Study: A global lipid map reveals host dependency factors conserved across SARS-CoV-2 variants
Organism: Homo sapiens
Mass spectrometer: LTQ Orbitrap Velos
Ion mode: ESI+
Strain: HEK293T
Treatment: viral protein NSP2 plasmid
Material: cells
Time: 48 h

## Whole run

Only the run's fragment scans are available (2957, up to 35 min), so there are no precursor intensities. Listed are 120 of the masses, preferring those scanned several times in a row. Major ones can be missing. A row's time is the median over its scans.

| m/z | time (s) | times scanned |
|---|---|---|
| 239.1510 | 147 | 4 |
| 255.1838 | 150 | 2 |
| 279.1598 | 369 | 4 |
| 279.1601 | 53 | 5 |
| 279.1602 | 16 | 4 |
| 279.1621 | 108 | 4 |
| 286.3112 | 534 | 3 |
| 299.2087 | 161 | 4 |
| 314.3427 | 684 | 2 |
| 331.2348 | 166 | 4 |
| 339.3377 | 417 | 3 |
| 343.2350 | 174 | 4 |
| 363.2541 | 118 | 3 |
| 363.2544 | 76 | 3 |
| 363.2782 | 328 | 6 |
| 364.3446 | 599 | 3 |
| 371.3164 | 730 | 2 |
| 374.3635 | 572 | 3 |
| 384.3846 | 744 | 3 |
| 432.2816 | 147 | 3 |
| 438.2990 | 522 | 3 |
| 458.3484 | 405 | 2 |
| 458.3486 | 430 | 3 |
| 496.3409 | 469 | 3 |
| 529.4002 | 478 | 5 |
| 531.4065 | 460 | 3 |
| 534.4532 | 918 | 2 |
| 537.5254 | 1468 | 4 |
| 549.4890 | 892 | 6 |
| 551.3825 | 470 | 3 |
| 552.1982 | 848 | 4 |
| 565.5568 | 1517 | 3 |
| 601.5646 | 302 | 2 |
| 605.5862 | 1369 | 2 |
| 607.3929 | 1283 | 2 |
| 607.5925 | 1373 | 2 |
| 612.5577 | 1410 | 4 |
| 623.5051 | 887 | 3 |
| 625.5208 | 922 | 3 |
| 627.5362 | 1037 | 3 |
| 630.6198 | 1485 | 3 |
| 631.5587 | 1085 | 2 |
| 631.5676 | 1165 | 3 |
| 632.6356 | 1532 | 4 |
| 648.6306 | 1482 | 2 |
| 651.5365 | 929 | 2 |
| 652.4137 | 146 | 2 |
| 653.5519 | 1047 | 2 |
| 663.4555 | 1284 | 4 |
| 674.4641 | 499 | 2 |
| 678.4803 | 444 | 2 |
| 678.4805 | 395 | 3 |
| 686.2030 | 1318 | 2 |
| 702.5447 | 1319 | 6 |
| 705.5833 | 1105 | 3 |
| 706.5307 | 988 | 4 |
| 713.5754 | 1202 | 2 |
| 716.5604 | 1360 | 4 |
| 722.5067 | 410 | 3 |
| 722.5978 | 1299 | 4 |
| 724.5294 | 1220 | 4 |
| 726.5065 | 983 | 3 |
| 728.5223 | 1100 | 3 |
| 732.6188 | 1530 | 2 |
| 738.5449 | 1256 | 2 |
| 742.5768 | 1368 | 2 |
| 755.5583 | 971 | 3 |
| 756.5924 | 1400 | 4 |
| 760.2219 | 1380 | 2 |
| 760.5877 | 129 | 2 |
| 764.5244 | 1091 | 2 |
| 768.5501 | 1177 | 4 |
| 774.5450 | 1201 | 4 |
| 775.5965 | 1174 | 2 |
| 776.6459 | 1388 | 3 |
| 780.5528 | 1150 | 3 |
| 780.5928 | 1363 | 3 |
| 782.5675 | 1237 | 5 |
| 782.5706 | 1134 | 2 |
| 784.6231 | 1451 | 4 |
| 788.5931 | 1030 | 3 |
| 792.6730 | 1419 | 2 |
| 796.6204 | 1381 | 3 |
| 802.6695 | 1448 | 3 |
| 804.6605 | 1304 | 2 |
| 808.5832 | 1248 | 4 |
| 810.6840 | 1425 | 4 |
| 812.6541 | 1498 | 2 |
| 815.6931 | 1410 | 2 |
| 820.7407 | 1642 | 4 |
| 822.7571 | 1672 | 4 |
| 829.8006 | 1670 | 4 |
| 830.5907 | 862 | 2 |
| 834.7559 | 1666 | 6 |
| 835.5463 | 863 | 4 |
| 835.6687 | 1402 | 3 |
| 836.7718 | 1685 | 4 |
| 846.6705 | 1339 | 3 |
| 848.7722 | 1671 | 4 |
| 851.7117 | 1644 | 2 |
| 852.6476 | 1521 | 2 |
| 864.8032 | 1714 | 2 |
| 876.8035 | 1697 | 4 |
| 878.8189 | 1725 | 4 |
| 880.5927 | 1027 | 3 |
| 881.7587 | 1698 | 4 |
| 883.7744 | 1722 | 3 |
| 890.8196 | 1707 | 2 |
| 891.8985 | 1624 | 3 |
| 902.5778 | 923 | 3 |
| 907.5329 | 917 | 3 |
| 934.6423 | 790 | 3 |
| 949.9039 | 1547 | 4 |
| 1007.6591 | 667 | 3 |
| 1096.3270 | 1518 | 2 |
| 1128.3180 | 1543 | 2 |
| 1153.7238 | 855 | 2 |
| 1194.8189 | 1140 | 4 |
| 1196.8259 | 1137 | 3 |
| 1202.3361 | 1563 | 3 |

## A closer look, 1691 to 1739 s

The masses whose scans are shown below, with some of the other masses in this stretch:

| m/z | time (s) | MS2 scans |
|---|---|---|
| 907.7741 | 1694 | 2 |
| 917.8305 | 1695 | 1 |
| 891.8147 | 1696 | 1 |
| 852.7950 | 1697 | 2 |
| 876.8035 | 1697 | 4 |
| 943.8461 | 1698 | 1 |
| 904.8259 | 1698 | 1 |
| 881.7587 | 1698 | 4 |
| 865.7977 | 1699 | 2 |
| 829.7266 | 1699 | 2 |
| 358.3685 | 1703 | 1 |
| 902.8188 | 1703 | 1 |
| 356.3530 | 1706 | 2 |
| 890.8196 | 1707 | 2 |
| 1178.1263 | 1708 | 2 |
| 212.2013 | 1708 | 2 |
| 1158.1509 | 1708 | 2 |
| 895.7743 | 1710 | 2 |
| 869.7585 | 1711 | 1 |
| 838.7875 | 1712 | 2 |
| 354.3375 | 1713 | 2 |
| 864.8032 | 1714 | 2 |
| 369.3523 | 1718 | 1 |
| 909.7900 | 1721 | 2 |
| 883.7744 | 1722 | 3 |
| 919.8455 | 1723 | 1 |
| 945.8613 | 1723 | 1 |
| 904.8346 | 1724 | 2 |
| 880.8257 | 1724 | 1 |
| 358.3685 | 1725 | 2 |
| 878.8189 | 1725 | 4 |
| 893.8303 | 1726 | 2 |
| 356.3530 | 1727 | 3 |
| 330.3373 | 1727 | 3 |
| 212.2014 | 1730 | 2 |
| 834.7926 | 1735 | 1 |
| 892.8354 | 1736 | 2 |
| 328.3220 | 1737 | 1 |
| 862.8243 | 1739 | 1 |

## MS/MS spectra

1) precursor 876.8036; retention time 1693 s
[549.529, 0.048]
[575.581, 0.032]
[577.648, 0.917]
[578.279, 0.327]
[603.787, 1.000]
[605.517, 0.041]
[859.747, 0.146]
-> Best ion formula, uncertain: C55H106NO6+.

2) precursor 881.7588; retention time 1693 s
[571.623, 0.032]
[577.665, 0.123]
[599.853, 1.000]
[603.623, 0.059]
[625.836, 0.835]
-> The ion is C55H102NaO6+. This scan alone may not settle the call. Some main peaks are unassigned, so the spectrum may be mixed.

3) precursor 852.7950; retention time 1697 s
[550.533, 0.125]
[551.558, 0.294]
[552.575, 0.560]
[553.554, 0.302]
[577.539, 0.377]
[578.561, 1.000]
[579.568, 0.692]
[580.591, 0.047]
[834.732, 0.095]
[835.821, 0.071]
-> Best ion formula, uncertain: C53H104NO6+. What was isolated is the M+2 isotope of that ion.

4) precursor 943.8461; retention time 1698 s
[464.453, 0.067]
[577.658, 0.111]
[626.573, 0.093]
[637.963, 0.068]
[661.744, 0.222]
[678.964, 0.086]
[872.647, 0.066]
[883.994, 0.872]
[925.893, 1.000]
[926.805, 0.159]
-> Best ion formula, uncertain: C59H111N2O6+. This ion alone may not settle the call.

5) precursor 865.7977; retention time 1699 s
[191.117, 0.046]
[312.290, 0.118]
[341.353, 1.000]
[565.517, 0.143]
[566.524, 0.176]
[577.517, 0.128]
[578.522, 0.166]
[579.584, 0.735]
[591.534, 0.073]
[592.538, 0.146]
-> Best ion formula, uncertain: C53H105N2O6+. This scan alone may not settle the call. (p = 0.77).
Peak formulas, by exact mass: 312.290: C19H38NO2+ | 341.353: C21H45N2O+ | 577.517: C32H69N2O6+ | 579.584: C37H75N2O2+ | 591.534: C33H71N2O6+

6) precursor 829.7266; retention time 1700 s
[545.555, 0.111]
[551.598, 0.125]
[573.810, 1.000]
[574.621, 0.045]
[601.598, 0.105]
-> The ion is C51H98NaO6+. This scan alone may not settle the call. Some main peaks are unassigned, so the spectrum may be mixed.

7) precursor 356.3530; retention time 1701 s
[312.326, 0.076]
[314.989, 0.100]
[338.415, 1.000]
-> The ion is C22H46NO2+. Some main peaks are unassigned, so the spectrum may be mixed.

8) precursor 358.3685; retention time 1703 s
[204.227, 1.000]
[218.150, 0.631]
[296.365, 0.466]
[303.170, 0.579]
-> Best ion formula, uncertain: C22H48NO2+. Some main peaks are unassigned, so the spectrum may be mixed.

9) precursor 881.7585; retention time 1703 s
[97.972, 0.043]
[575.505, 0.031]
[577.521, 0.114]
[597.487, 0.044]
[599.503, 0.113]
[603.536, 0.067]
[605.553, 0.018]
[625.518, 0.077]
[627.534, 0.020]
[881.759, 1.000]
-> C55H102NaO6+; most likely C55H102O6 as [M+Na]+. No structure assigned. (p = 0.93). Class: Glycerolipids.
Peak formulas, by exact mass: 575.505: C37H67O4+ | 577.521: C37H69O4+ | 597.487: C37H66NaO4+ | 599.503: C37H68NaO4+ | 603.536: C39H71O4+ | 605.553: C39H73O4+ | 625.518: C39H70NaO4+ | 627.534: C39H72NaO4+ | 881.759: C55H102NaO6+ precursor

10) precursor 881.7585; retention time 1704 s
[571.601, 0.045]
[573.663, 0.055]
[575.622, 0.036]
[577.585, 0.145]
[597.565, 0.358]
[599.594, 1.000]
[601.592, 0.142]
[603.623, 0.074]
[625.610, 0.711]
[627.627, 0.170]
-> The ion is C55H102NaO6+. This scan alone may not settle the call.

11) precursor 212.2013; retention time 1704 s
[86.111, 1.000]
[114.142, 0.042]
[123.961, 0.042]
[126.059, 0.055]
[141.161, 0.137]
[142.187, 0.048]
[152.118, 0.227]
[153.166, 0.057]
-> Best ion formula, uncertain: C13H26NO+. Some main peaks are unassigned, so the spectrum may be mixed.

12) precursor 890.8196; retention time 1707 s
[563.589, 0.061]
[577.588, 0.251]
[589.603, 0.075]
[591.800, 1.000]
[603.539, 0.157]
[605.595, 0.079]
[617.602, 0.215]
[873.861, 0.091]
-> Best ion formula, uncertain: C56H108NO6+. This scan alone may not settle the call.

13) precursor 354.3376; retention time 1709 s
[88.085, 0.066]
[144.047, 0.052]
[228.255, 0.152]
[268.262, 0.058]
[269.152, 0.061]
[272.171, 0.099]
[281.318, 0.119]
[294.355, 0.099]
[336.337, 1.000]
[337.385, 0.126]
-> Best ion formula, uncertain: C22H44NO2+. This scan alone may not settle the call. Some main peaks are unassigned, so the spectrum may be mixed.

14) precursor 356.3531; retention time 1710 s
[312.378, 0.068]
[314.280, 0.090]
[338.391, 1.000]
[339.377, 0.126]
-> Best ion formula, uncertain: C22H46NO2+. Some main peaks are unassigned, so the spectrum may be mixed.

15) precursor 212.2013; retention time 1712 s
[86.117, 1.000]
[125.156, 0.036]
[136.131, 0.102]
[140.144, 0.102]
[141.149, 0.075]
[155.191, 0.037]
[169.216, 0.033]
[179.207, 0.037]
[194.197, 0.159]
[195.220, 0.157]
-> Best ion formula, uncertain: C13H26NO+. This scan alone may not settle the call. Some main peaks are unassigned, so the spectrum may be mixed.

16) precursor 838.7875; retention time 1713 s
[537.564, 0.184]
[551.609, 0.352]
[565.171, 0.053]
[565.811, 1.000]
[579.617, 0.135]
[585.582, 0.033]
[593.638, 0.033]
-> Best ion formula, uncertain: C52H104NO6+. Some main peaks are unassigned, so the spectrum may be mixed.

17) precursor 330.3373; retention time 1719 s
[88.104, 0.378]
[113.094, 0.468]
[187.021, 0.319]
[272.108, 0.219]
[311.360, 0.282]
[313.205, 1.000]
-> Best ion formula, uncertain: C20H44NO2+. Some main peaks are unassigned, so the spectrum may be mixed.

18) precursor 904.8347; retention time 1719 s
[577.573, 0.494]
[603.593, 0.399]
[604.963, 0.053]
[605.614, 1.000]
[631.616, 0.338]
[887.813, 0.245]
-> Best ion formula, uncertain: C57H110NO6+.

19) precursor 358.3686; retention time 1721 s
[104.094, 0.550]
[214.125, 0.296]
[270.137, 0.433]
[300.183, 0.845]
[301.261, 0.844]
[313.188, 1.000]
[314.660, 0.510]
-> Best ion formula, uncertain: C22H48NO2+. Some main peaks are unassigned, so the spectrum may be mixed.

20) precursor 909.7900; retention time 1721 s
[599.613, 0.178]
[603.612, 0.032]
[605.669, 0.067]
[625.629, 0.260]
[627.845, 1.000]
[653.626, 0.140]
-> The ion is C57H106NaO6+. This scan alone may not settle the call.

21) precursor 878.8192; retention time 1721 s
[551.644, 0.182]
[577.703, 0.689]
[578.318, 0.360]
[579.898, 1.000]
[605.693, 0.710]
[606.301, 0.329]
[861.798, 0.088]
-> The ion is C55H108NO6+. This scan alone may not settle the call. Some main peaks are unassigned, so the spectrum may be mixed.

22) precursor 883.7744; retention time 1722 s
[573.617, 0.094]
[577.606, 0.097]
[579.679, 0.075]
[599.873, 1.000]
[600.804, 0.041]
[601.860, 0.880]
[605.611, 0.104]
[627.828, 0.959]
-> The ion is C55H104NaO6+. This scan alone may not settle the call. Some main peaks are unassigned, so the spectrum may be mixed.

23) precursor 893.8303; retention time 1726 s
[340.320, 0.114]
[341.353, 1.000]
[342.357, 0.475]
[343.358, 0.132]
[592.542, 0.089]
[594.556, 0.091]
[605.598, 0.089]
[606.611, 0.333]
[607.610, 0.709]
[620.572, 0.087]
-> Best ion formula, uncertain: C55H109N2O6+. This ion alone may not settle the call.

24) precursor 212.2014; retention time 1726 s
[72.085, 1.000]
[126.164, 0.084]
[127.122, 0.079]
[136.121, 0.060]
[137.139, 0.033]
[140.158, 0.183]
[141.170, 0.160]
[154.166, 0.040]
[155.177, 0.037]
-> Best ion formula, uncertain: C13H26NO+. This scan alone may not settle the call. Some main peaks are unassigned, so the spectrum may be mixed.

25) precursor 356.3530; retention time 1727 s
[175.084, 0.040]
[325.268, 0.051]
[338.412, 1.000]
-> The ion is C22H46NO2+. Some main peaks are unassigned, so the spectrum may be mixed.

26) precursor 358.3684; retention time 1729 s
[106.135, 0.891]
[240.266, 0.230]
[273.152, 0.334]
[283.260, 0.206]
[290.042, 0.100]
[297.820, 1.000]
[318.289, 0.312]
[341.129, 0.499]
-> Best ion formula, uncertain: C22H48NO2+. This scan alone may not settle the call. Some main peaks are unassigned, so the spectrum may be mixed.

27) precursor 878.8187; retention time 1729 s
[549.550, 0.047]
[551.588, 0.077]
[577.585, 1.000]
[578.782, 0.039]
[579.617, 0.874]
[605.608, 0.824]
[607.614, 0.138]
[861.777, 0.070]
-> The ion is C55H108NO6+. This scan alone may not settle the call.

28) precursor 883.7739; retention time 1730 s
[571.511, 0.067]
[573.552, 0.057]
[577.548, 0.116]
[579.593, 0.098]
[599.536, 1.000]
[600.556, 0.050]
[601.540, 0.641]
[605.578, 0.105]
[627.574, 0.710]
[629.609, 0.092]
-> The ion is C55H104NaO6+. (p = 0.97). Class: Glycerolipids. This scan alone may not settle the call.
Peak formulas, by exact mass: 571.511: C38H67O3+ | 601.540: C36H73O6+ | 627.574: C42H75O3+ | 629.609: C39H81O5+

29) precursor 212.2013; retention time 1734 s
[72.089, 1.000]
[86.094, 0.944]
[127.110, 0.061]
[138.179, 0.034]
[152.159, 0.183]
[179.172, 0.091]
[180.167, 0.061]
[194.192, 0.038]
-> Best ion formula, uncertain: C13H26NO+. This scan alone may not settle the call. Some main peaks are unassigned, so the spectrum may be mixed.

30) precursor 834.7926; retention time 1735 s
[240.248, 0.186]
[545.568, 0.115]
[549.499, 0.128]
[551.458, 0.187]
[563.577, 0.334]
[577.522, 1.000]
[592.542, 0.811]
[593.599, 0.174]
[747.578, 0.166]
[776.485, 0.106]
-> Best ion formula, uncertain: C53H104NO5+.

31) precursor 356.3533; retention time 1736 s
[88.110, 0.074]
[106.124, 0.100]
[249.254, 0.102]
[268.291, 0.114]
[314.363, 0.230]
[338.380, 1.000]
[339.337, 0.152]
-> Best ion formula, uncertain: C22H46NO2+. Some main peaks are unassigned, so the spectrum may be mixed.

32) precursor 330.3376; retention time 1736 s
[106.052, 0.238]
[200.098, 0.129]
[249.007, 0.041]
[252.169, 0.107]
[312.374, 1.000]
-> Best ion formula, uncertain: C20H44NO2+. Some main peaks are unassigned, so the spectrum may be mixed.

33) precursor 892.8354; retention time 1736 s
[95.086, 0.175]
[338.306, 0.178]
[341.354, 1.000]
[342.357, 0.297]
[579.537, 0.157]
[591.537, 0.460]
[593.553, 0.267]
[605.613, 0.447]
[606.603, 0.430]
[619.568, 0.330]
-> The ion is C56H110NO6+. (p = 0.95). Class: Glycerolipids.
Peak formulas, by exact mass: 95.086: C7H11+ | 338.306: C21H40NO2+ | 579.537: C37H71O4+ | 591.537: C38H71O4+ | 593.553: C38H73O4+ | 619.568: C40H75O4+

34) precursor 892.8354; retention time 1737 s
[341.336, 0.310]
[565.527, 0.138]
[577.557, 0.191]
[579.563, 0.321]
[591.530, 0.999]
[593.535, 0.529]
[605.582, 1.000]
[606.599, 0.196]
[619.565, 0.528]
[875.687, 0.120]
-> Best ion formula, uncertain: C56H110NO6+.

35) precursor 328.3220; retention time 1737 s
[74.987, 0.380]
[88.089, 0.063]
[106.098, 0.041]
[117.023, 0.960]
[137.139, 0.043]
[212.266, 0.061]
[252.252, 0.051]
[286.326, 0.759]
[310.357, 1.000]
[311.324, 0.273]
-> Best ion formula, uncertain: C20H42NO2+. Some main peaks are unassigned, so the spectrum may be mixed.

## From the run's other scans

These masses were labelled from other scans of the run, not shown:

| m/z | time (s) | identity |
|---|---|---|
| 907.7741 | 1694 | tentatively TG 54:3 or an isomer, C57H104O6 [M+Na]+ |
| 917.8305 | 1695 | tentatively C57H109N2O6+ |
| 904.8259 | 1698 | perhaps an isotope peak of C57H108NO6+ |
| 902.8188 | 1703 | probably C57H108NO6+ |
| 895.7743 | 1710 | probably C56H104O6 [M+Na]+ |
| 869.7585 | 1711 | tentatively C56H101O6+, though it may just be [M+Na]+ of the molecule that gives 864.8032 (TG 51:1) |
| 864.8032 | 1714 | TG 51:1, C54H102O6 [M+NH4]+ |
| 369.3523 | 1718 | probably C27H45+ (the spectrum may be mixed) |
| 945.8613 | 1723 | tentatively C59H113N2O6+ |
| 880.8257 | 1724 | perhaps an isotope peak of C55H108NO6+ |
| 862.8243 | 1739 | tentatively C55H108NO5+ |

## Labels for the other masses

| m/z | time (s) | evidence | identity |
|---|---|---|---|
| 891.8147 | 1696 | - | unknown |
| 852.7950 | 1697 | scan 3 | perhaps an isotope peak of C53H104NO6+ |
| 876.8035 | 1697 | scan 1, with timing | probably [M+NH4]+ of the molecule that gives 881.7587 (C55H102O6) |
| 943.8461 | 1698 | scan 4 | tentatively C59H111N2O6+ |
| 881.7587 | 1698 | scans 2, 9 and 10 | probably C55H102O6 [M+Na]+ |
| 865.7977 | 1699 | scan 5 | tentatively C53H105N2O6+ |
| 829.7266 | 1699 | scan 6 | probably C51H98NaO6+ (the spectrum may be mixed) |
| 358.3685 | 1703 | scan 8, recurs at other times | tentatively C22H48NO2+ (the spectrum may be mixed) (perhaps background, or a peak's tail) |
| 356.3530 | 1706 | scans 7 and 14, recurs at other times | probably C22H46NO2+ (the spectrum may be mixed) (perhaps background, or a peak's tail) |
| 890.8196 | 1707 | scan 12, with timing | probably [M+NH4]+ of the molecule that gives 895.7743 (C56H104O6) |
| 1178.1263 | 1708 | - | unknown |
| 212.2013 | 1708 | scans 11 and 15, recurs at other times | tentatively C13H26NO+ (the spectrum may be mixed) (perhaps background, or a peak's tail) |
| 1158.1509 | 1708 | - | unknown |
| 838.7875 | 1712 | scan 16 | tentatively C52H104NO6+ (the spectrum may be mixed) |
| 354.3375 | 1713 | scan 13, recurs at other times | tentatively C22H44NO2+ (the spectrum may be mixed) (perhaps background, or a peak's tail) |
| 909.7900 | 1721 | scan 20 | probably C57H106NaO6+ |
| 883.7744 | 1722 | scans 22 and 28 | probably C55H104NaO6+ (the spectrum may be mixed) |
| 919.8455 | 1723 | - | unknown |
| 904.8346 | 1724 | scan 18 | tentatively C57H110NO6+ |
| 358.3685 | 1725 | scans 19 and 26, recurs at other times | tentatively C22H48NO2+ (the spectrum may be mixed) (perhaps background, or a peak's tail) |
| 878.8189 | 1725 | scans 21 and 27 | probably C55H108NO6+ (the spectrum may be mixed) |
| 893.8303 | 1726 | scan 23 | tentatively C55H109N2O6+ |
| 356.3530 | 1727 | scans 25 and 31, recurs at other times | probably C22H46NO2+ (the spectrum may be mixed) (perhaps background, or a peak's tail) |
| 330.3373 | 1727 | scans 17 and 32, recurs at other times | tentatively C20H44NO2+ (the spectrum may be mixed) (perhaps background, or a peak's tail) |
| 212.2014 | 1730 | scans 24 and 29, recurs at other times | tentatively C13H26NO+ (the spectrum may be mixed) (perhaps background, or a peak's tail) |
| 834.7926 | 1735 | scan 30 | tentatively C53H104NO5+ |
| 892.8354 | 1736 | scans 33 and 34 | C56H110NO6+ |
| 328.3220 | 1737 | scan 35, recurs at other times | tentatively C20H42NO2+ (the spectrum may be mixed) (perhaps background, or a peak's tail) |

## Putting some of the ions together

- At 1698 s, 2 masses probably come from one molecule, C55H102O6: 881.7587 [M+Na]+ and 876.8035 [M+NH4]+.
- At 1710 s, 2 masses probably come from one molecule, C56H104O6: 895.7743 [M+Na]+ and 890.8196 [M+NH4]+.